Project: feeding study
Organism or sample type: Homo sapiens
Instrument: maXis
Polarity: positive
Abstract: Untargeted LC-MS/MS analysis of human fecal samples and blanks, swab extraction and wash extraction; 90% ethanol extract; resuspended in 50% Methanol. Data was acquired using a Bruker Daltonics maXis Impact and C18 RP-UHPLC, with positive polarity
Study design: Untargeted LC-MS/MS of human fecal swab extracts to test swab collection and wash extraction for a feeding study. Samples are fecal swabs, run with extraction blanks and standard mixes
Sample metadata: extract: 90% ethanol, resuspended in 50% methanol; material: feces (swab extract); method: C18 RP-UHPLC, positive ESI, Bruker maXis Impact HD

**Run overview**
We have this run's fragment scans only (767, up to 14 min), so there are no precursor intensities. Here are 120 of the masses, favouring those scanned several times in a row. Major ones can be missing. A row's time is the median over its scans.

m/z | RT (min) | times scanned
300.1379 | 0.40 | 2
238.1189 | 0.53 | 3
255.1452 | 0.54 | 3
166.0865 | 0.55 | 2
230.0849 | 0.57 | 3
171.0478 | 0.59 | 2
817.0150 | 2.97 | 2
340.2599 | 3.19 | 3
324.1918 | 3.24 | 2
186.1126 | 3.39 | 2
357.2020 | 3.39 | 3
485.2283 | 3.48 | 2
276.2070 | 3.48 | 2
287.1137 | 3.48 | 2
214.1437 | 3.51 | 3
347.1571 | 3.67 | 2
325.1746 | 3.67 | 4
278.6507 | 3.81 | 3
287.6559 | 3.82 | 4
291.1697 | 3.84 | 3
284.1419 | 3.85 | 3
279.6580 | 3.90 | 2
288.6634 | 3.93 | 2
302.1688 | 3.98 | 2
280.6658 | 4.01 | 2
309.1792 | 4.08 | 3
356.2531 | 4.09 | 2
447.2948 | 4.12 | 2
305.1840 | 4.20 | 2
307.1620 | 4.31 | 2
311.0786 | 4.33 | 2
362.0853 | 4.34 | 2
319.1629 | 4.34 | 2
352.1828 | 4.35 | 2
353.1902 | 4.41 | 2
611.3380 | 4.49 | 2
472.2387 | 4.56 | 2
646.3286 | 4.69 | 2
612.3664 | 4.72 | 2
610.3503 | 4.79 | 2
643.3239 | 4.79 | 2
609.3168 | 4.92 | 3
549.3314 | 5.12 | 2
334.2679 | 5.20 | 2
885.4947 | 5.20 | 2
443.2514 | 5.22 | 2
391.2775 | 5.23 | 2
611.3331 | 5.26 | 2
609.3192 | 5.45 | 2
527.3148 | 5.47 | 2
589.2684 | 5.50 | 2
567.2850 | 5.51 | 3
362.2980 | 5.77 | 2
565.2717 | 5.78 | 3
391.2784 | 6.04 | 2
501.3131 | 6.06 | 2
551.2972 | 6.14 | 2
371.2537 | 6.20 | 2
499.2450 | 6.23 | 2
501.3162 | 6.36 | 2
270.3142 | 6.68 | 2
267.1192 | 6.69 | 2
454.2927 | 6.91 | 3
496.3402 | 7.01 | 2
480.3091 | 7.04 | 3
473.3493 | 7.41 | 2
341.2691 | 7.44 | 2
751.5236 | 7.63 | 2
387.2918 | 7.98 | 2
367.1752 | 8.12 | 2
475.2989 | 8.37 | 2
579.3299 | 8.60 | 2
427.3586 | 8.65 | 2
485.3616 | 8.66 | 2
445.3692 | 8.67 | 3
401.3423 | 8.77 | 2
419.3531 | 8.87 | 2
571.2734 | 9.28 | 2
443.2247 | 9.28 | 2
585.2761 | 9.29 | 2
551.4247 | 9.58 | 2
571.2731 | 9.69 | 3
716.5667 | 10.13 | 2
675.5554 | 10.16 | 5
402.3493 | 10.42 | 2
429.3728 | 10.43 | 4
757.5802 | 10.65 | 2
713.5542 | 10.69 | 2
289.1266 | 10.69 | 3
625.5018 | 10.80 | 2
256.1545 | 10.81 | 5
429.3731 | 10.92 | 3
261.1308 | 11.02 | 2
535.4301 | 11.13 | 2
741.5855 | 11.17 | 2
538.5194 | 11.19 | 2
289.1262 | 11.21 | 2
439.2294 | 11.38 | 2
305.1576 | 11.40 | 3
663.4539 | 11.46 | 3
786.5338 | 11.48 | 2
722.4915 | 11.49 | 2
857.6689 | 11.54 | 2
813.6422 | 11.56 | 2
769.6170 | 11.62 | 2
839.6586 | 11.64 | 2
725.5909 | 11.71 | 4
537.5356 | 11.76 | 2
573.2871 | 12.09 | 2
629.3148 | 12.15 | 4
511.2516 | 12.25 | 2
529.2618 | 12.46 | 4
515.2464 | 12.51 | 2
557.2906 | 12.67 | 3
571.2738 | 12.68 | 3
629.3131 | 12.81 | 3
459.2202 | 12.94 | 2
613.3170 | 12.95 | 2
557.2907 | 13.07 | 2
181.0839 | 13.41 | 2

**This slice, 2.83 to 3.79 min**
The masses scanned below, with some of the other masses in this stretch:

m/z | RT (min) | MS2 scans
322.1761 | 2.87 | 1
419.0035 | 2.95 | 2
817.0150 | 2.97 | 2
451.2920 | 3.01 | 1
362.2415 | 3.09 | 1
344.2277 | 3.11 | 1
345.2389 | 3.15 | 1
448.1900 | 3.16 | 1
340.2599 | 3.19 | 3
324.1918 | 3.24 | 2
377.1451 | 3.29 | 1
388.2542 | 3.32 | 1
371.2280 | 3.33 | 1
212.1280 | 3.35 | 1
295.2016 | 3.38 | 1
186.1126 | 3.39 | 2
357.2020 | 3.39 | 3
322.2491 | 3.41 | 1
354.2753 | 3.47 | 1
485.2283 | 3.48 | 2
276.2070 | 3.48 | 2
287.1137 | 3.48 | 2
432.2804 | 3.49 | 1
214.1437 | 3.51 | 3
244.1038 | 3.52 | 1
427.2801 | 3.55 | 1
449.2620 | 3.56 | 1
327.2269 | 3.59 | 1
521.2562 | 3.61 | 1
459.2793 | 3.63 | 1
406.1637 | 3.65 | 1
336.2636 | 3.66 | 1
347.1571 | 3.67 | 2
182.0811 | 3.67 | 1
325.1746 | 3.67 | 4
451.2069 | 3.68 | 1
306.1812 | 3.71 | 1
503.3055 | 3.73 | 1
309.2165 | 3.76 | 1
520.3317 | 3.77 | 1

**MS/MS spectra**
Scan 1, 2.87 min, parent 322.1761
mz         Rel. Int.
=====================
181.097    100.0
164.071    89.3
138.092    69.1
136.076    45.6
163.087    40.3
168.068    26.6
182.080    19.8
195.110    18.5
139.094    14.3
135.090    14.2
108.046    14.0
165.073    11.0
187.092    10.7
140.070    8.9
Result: Ion formula probably C16H24N3O4+. Confidence 0.58.
Peak formulas, by exact mass:
  182.080: C9H12NO3+
  181.097: C9H13N2O2+
  168.068: C8H10NO3+
  164.071: C9H10NO2+
  163.087: C9H11N2O+
  140.070: C7H10NO2+
  138.092: C8H12NO+
  136.076: C8H10NO+
  108.046: C6H6NO+

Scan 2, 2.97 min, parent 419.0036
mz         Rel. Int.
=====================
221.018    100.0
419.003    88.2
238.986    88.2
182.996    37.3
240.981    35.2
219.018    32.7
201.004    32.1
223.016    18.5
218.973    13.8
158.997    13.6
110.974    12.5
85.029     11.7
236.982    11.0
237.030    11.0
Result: Tentative: Sucralose (C12H19Cl3O8, [M+Na]+), OCC1OC(OC2(CCl)OC(CCl)C(O)C2O)C(O)C(O)C1Cl, or a close isomer. Class: Organic oxygen compounds > Organooxygen compounds.
Peak formulas, by exact mass:
  419.003: C12H19Cl3NaO8+ precursor
  221.018: C6H11ClNaO5+
  85.029: C4H5O2+

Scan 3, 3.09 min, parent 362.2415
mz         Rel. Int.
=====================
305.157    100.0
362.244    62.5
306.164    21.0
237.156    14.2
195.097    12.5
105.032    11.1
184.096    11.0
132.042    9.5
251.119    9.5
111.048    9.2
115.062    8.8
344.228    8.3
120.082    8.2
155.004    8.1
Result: Ion formula probably C18H33N3NaO3+. Another ion of the same compound would help confirm this.

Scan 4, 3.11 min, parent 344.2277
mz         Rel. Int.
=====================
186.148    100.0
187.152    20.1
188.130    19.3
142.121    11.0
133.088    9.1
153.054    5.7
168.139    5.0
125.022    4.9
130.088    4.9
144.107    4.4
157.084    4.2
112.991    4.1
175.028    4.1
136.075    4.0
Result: Ion formula probably C14H34NO8+. Confidence 0.76.
Peak formulas, by exact mass:
  188.130: C9H18NO3+
  186.148: C10H20NO2+
  168.139: C10H18NO+
  153.054: C8H9O3+
  133.088: C6H13O3+
  125.022: C6H5O3+

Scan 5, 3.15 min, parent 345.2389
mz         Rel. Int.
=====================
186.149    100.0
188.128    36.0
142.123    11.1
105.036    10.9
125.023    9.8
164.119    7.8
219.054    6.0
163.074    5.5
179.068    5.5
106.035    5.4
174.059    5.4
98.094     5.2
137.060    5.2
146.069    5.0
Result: Likely formula C17H32N2O5 ([M+H]+, ion C17H33N2O5+). Confidence 0.82. Likely class: Carboxylic acids and derivatives. A better scan would help confirm this.
Peak formulas, by exact mass:
  188.128: C9H18NO3+
  186.149: C10H20NO2+
  179.068: C5H11N2O5+
  163.074: C5H11N2O4+
  142.123: C8H16NO+
  137.060: C8H9O2+
  125.023: C6H5O3+
  105.036: C7H5O+

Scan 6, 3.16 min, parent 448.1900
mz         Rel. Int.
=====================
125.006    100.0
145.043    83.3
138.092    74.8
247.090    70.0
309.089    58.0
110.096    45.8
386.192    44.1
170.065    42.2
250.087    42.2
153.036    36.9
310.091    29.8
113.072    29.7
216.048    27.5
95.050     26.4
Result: Ion formula probably C22H30N3O5S+. Confidence 0.78.
Peak formulas, by exact mass:
  386.192: C21H28N3O2S+ loss of CH2O3
  309.089: C14H17N2O4S+
  247.090: C13H15N2OS+
  216.048: C12H10NOS+
  170.065: C8H12NOS+
  145.043: C5H9N2OS+
  138.092: C8H12NO+
  125.006: C6H5OS+
  113.072: C5H9N2O+
  110.096: C7H12N+
  95.050: C6H7O+

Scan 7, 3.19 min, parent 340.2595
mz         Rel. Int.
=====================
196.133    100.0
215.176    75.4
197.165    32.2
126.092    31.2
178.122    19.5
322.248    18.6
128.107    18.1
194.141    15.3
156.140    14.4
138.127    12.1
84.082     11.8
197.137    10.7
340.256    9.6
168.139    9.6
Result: Likely formula C18H33N3O3 ([M+H]+, ion C18H34N3O3+). Confidence 0.81.
Peak formulas, by exact mass:
  322.248: C18H32N3O2+ loss of H2O
  215.176: C11H23N2O2+
  197.165: C11H21N2O+
  196.133: C11H18NO2+
  178.122: C11H16NO+
  168.139: C10H18NO+
  156.140: C9H18NO+
  138.127: C9H16N+
  128.107: C7H14NO+
  126.092: C7H12NO+
  84.082: C5H10N+

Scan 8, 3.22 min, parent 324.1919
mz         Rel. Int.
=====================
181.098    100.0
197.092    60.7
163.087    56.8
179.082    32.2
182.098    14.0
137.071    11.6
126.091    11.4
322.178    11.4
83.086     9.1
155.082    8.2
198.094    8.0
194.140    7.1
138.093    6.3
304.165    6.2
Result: By mass alone: 83.086 C6H11+. Tentative formulas, best first: C16H26N3O4+, score 0.38.

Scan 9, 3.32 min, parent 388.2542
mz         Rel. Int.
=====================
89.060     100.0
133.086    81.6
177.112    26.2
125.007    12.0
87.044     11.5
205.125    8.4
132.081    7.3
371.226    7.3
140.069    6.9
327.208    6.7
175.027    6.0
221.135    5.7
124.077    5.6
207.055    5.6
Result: [M+NH4]+ of C16H34O9, probably Octaethylene glycol, OCCOCCOCCOCCOCCOCCOCCOCCO. Confidence 0.86. Likely class: Organooxygen compounds.
Candidates for C16H34O9 [M+NH4]+, with the chance of each:
  0.86 Octaethylene glycol, OCCOCCOCCOCCOCCOCCOCCOCCO
  0.14 other
Peak formulas, by exact mass:
  371.226: C16H35O9+ loss of NH3
  205.125: C13H17O2+
  177.112: C8H17O4+
  133.086: C6H13O3+
  89.060: C4H9O2+
  87.044: C4H7O2+

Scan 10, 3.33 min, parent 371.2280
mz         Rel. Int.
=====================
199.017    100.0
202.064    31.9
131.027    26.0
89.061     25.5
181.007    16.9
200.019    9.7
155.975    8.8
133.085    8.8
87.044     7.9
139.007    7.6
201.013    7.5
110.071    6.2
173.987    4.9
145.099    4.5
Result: Elutes with scan 9, and together they fit one molecule, C16H34O9, as [M+NH4]+ there and [M+H]+ here. So this ion is probably C16H35O9+.

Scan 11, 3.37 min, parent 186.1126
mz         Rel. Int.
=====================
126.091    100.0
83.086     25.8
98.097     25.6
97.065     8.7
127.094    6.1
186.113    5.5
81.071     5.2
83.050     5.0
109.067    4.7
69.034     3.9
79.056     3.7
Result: Likely formula C9H15NO3 ([M+H]+, ion C9H16NO3+). Confidence 0.98.
Peak formulas, by exact mass:
  186.113: C9H16NO3+ precursor
  126.091: C7H12NO+ loss of C2H4O2
  109.067: C7H9O+ loss of C2H7NO2
  98.097: C6H12N+ loss of C3H4O3
  97.065: C6H9O+ loss of C3H7NO2
  83.086: C6H11+
  83.050: C5H7O+
  81.071: C6H9+

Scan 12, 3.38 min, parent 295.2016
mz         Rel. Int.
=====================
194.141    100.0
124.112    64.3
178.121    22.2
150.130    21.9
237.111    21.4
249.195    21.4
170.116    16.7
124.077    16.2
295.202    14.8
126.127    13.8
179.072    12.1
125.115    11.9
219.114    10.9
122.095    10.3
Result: Ion formula probably C16H27N2O3+. Confidence 0.52.
Peak formulas, by exact mass:
  295.202: C16H27N2O3+ precursor
  249.195: C15H25N2O+ loss of CH2O2
  179.072: C10H11O3+
  178.121: C11H16NO+
  170.116: C9H16NO2+
  150.130: C10H16N+
  126.127: C8H16N+
  124.112: C8H14N+
  124.077: C7H10NO+
  122.095: C8H12N+

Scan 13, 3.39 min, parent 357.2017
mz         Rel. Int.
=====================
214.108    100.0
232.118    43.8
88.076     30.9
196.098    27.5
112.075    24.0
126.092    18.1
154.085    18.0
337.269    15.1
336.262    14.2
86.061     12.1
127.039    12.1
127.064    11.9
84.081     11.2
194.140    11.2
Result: By mass alone: 88.076 C4H10NO+, 86.061 C4H8NO+, 84.081 C5H10N+. Tentative formulas, best first: C17H29N2O6+, score 0.14.

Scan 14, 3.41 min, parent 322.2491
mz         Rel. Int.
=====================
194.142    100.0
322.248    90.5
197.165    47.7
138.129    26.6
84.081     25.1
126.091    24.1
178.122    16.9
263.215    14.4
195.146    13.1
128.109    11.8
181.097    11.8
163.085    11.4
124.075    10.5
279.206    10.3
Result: Ion formula probably C18H32N3O2+. Another ion of the same compound would help confirm this. Confidence 0.55.
Peak formulas, by exact mass:
  322.248: C18H32N3O2+ precursor
  279.206: C16H27N2O2+ loss of C2H5N
  263.215: C16H27N2O+ loss of C2H5NO
  197.165: C11H21N2O+
  181.097: C9H13N2O2+
  178.122: C11H16NO+
  138.129: C9H16N+
  126.091: C7H12NO+
  124.075: C7H10NO+
  84.081: C5H10N+

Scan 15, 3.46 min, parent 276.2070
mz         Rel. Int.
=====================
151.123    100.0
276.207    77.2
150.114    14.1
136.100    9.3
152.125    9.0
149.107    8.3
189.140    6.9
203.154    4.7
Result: Ion formula probably C16H26N3O+. Confidence 0.76.
Peak formulas, by exact mass:
  276.207: C16H26N3O+ precursor
  203.154: C13H19N2+ loss of C3H7NO
  189.140: C12H17N2+ loss of C4H9NO
  151.123: C9H15N2+
  149.107: C9H13N2+

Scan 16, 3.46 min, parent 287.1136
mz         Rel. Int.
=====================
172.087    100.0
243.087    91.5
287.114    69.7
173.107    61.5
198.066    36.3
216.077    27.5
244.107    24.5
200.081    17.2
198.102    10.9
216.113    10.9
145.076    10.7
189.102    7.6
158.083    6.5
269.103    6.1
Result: [M+H]+ of C14H14N4O3, probably 10-(2-hydroxyethyl)-7,8-dimethylbenzo[g]pteridine-2,4-dione, Cc1cc2nc3c(=O)[nH]c(=O)nc-3n(CCO)c2cc1C. Confidence 0.77. Likely class: Pteridines and derivatives.
Candidates for C14H14N4O3 [M+H]+, with the chance of each:
  0.77 10-(2-hydroxyethyl)-7,8-dimethylbenzo[g]pteridine-2,4-dione, Cc1cc2nc3c(=O)[nH]c(=O)nc-3n(CCO)c2cc1C
  0.23 other
Peak formulas, by exact mass:
  287.114: C14H15N4O3+ precursor
  269.103: C14H13N4O2+ loss of H2O
  244.107: C13H14N3O2+ loss of HNCO
  243.087: C12H11N4O2+ loss of C2H4O
  216.113: C12H14N3O+ loss of C2HNO2
  216.077: C11H10N3O2+ loss of C3H5NO
  200.081: C11H10N3O+ loss of C3H5NO2
  198.102: C12H12N3+ loss of C2H3NO3
  198.066: C11H8N3O+ loss of C3H7NO2
  189.102: C11H13N2O+ loss of C3H2N2O2
  173.107: C11H13N2+
  172.087: C10H10N3+
  145.076: C9H9N2+

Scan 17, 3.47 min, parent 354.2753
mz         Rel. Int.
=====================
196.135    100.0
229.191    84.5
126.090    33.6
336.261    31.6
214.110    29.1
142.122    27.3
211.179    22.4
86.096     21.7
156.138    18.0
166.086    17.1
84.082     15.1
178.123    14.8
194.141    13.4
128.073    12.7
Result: Tentative formulas, best first: C19H36N3O3+, score 0.69. Top candidate: [M+H]+ of C19H35N3O3. Assuming C19H36N3O3+: assigned product ions: 229.191 C12H25N2O2+, 211.179 C12H23N2O+, 196.135 C11H18NO2+, 178.123 C11H16NO+, 166.086 C9H12NO2+, 156.138 C9H18NO+, 142.122 C8H16NO+, 128.073 C6H10NO2+, 126.090 C7H12NO+, 86.096 C5H12N+, 84.082 C5H10N+.

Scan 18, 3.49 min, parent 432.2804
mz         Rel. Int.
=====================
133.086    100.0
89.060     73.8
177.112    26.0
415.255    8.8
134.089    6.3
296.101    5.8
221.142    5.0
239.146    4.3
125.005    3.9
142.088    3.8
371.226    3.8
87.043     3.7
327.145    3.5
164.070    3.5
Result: [M+NH4]+ of C18H38O10, probably Nonaethylene glycol, OCCOCCOCCOCCOCCOCCOCCOCCOCCO. Confidence 0.86. Likely class: Organooxygen compounds.
Candidates for C18H38O10 [M+NH4]+, with the chance of each:
  0.86 Nonaethylene glycol, OCCOCCOCCOCCOCCOCCOCCOCCOCCO
  0.14 other
Peak formulas, by exact mass:
  415.255: C18H39O10+ loss of NH3
  177.112: C8H17O4+
  133.086: C6H13O3+
  89.060: C4H9O2+

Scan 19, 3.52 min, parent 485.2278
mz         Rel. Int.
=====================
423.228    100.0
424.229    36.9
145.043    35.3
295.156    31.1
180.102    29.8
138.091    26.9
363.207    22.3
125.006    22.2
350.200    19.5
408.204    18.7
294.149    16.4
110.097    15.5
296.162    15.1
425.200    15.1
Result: Tentative formulas, best first: C27H37N2O2S2+, score 0.09.

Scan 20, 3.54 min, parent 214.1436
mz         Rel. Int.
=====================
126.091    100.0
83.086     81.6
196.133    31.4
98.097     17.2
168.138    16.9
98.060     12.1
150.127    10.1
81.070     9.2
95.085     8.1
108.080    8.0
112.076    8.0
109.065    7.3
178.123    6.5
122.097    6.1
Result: The ion is C11H20NO3+. Confidence 0.99.
Peak formulas, by exact mass:
  196.133: C11H18NO2+ loss of H2O
  178.123: C11H16NO+ loss of 2 H2O
  168.138: C10H18NO+ loss of CH2O2
  150.127: C10H16N+ loss of CH2O2 + H2O
  126.091: C7H12NO+ loss of C4H8O2
  122.097: C8H12N+ loss of C3H8O3
  112.076: C6H10NO+
  109.065: C7H9O+
  108.080: C7H10N+
  98.097: C6H12N+
  98.060: C5H8NO+
  95.085: C7H11+
  83.086: C6H11+
  81.070: C6H9+

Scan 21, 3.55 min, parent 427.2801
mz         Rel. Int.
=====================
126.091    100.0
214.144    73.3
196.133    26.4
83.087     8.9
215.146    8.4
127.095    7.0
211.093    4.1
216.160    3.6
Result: The ion is C22H39N2O6+. Confidence 0.96.
Peak formulas, by exact mass:
  214.144: C11H20NO3+
  211.093: C6H15N2O6+
  196.133: C11H18NO2+
  126.091: C7H12NO+
  83.087: C6H11+

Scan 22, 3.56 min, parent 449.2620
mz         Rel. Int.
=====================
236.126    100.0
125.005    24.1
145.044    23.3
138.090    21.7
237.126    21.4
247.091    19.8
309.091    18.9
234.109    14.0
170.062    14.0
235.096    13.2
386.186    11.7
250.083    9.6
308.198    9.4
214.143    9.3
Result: The ion is C22H38N2NaO6+. Another ion of the same compound would help confirm this. Confidence 0.94.
Peak formulas, by exact mass:
  234.109: C11H17NNaO3+
  170.062: C11H8NO+

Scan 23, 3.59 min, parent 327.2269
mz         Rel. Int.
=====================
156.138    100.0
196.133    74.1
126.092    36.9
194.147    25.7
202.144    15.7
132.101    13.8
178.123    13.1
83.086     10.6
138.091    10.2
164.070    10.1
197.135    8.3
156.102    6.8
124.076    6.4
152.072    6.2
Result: Ion formula probably C17H31N2O4+. Confidence 0.74.
Peak formulas, by exact mass:
  202.144: C10H20NO3+
  196.133: C11H18NO2+
  178.123: C11H16NO+
  164.070: C9H10NO2+
  156.138: C9H18NO+
  156.102: C8H14NO2+
  152.072: C8H10NO2+
  138.091: C8H12NO+
  132.101: C6H14NO2+
  126.092: C7H12NO+
  124.076: C7H10NO+
  83.086: C6H11+

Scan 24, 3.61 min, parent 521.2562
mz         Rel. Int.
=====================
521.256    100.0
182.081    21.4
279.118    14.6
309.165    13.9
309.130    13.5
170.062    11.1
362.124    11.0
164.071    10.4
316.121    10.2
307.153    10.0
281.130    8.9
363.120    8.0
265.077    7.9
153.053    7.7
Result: Ion formula probably C22H42NaO12+. Another ion of the same compound would help confirm this.

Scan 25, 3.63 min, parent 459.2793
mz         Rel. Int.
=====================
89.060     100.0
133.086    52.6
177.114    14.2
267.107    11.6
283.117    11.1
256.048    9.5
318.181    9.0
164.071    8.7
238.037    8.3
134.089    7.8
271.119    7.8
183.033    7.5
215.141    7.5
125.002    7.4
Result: [M+H]+ of C20H42O11, probably decaethylene glycol, OCCOCCOCCOCCOCCOCCOCCOCCOCCOCCO. Confidence 0.79. Likely class: Organooxygen compounds. A better scan would help confirm this.
Candidates for C20H42O11 [M+H]+, with the chance of each:
  0.79 decaethylene glycol, OCCOCCOCCOCCOCCOCCOCCOCCOCCOCCO
  0.21 other
Peak formulas, by exact mass:
  177.114: C8H17O4+
  133.086: C6H13O3+
  89.060: C4H9O2+

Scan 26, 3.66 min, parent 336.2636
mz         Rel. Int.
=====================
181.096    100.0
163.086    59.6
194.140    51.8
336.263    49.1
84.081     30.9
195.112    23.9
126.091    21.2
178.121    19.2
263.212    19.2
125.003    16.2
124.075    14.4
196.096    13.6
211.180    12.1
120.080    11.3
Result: By mass alone: 84.081 C5H10N+. Possible markers: 84.081 (lysine or pipecolate immonium). Tentative formulas, best first: C19H34N3O2+, score 0.29.

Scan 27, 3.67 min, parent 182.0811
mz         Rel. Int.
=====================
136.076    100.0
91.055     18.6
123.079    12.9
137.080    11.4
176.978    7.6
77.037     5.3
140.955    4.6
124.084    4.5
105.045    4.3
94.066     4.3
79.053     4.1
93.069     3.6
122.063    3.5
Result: Likely formula C9H11NO3 ([M+H]+, ion C9H12NO3+). Confidence 0.90.
Peak formulas, by exact mass:
  136.076: C8H10NO+ loss of CH2O2
  94.066: C6H8N+ loss of C3H4O3
  91.055: C7H7+ loss of C2H5NO3
  79.053: C6H7+
  77.037: C6H5+

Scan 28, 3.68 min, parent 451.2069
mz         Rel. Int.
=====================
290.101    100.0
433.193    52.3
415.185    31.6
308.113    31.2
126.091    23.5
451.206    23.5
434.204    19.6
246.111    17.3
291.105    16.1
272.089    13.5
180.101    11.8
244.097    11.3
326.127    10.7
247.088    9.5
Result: Losses from the precursor: 2 H2O to 415.185.

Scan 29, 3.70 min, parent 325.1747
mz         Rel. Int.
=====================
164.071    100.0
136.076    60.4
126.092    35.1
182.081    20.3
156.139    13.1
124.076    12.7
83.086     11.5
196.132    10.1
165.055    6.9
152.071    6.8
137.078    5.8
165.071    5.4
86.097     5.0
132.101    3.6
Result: Ion formula probably C16H25N2O5+. This spectrum alone may not be enough to confirm it. Confidence 0.63.
Peak formulas, by exact mass:
  196.132: C11H18NO2+
  182.081: C9H12NO3+
  165.055: C9H9O3+
  164.071: C9H10NO2+
  156.139: C9H18NO+
  152.071: C8H10NO2+
  136.076: C8H10NO+
  126.092: C7H12NO+
  124.076: C7H10NO+
  86.097: C5H12N+
  83.086: C6H11+

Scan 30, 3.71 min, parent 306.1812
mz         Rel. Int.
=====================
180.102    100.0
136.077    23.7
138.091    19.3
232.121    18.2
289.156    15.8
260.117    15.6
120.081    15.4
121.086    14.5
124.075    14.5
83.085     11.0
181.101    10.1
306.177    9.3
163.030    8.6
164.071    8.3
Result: Losses from the precursor: NH3 to 289.156. Tentative formulas, best first: C16H24N3O3+, score 0.89. Assuming C16H24N3O3+: fragment formulas: 289.156 C16H21N2O3+, 181.101 C14H13+, 180.102 C10H14NO2+, 164.071 C9H10NO2+, 138.091 C8H12NO+, 136.077 C8H10NO+, 124.075 C7H10NO+, 121.086 C5H13O3+, 120.081 C8H10N+, 83.085 C6H11+.

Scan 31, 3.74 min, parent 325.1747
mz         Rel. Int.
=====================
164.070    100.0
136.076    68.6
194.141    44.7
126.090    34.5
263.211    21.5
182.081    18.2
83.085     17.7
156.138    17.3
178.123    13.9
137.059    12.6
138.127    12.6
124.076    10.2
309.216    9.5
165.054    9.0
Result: Ion formula probably C16H25N2O5+. This spectrum alone may not be enough to confirm it. Confidence 0.59.
Peak formulas, by exact mass:
  194.141: C8H20NO4+
  182.081: C9H12NO3+
  178.123: C11H16NO+
  165.054: C9H9O3+
  164.070: C9H10NO2+
  156.138: C9H18NO+
  138.127: C9H16N+
  137.059: C8H9O2+
  136.076: C8H10NO+
  126.090: C7H12NO+
  124.076: C7H10NO+
  83.085: C6H11+

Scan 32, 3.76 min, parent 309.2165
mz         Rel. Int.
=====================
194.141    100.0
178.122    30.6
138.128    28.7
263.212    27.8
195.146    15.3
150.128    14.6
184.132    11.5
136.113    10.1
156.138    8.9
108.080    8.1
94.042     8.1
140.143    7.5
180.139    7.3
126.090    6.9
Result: Ion formula probably C17H29N2O3+. A better scan would help confirm this. Confidence 0.68.
Peak formulas, by exact mass:
  263.212: C16H27N2O+ loss of CH2O2
  184.132: C10H18NO2+
  180.139: C11H18NO+
  178.122: C11H16NO+
  156.138: C9H18NO+
  150.128: C10H16N+
  140.143: C9H18N+
  138.128: C9H16N+
  136.113: C9H14N+
  126.090: C7H12NO+
  108.080: C7H10N+

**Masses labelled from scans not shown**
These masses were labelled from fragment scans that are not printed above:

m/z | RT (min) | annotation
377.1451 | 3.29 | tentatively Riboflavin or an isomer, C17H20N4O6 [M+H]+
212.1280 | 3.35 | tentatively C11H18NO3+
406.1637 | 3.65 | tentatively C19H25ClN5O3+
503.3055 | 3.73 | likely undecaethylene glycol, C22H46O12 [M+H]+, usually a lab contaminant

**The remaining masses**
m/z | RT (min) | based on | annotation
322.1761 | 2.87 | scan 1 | tentatively C16H24N3O4+
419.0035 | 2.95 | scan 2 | tentatively Sucralose or an isomer, C12H19Cl3O8 [M+Na]+
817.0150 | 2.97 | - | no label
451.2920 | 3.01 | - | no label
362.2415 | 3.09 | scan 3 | tentatively C18H33N3NaO3+
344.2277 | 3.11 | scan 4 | tentatively C14H34NO8+
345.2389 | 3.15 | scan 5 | probably C17H32N2O5 [M+H]+
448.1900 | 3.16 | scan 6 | tentatively C22H30N3O5S+
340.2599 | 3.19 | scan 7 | probably C18H33N3O3 [M+H]+
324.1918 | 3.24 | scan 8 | no label
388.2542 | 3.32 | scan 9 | likely Octaethylene glycol, C16H34O9 [M+NH4]+, usually a lab contaminant
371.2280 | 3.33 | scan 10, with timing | probably [M+H]+ of the molecule that gives 388.2542 (likely Octaethylene glycol), usually a lab contaminant
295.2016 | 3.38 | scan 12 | tentatively C16H27N2O3+
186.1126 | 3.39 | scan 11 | probably C9H15NO3 [M+H]+
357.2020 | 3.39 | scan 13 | no label
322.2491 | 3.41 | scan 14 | tentatively C18H32N3O2+
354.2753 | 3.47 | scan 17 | no label
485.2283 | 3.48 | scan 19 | no label
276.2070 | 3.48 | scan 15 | tentatively C16H26N3O+
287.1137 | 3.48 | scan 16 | likely 10-(2-hydroxyethyl)-7,8-dimethylbenzo[g]pteridine-2,4-dione, C14H14N4O3 [M+H]+
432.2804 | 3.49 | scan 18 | likely Nonaethylene glycol, C18H38O10 [M+NH4]+, usually a lab contaminant
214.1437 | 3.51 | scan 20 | C11H20NO3+
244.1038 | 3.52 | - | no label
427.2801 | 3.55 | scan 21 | C22H39N2O6+
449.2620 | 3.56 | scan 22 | probably C22H38N2NaO6+
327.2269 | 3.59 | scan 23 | tentatively C17H31N2O4+
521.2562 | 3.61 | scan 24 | tentatively C22H42NaO12+
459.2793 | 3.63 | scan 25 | likely decaethylene glycol, C20H42O11 [M+H]+, usually a lab contaminant
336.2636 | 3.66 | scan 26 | no label
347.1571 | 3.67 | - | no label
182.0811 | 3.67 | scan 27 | probably C9H11NO3 [M+H]+
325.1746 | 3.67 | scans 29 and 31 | tentatively C16H25N2O5+
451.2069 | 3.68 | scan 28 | no label
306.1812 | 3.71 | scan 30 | no label
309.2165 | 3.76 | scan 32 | tentatively C17H29N2O3+
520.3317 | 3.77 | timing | probably [M+NH4]+ of the molecule that gives 503.3055 (likely undecaethylene glycol), usually a lab contaminant

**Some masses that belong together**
- At 3.32 min, 2 masses probably come from one molecule, likely Octaethylene glycol (C16H34O9), usually a lab contaminant: 388.2542 [M+NH4]+ and 371.2280 [M+H]+.
- At 3.73 min, 2 masses probably come from one molecule, likely undecaethylene glycol (C22H46O12), usually a lab contaminant: 503.3055 [M+H]+ and 520.3317 [M+NH4]+.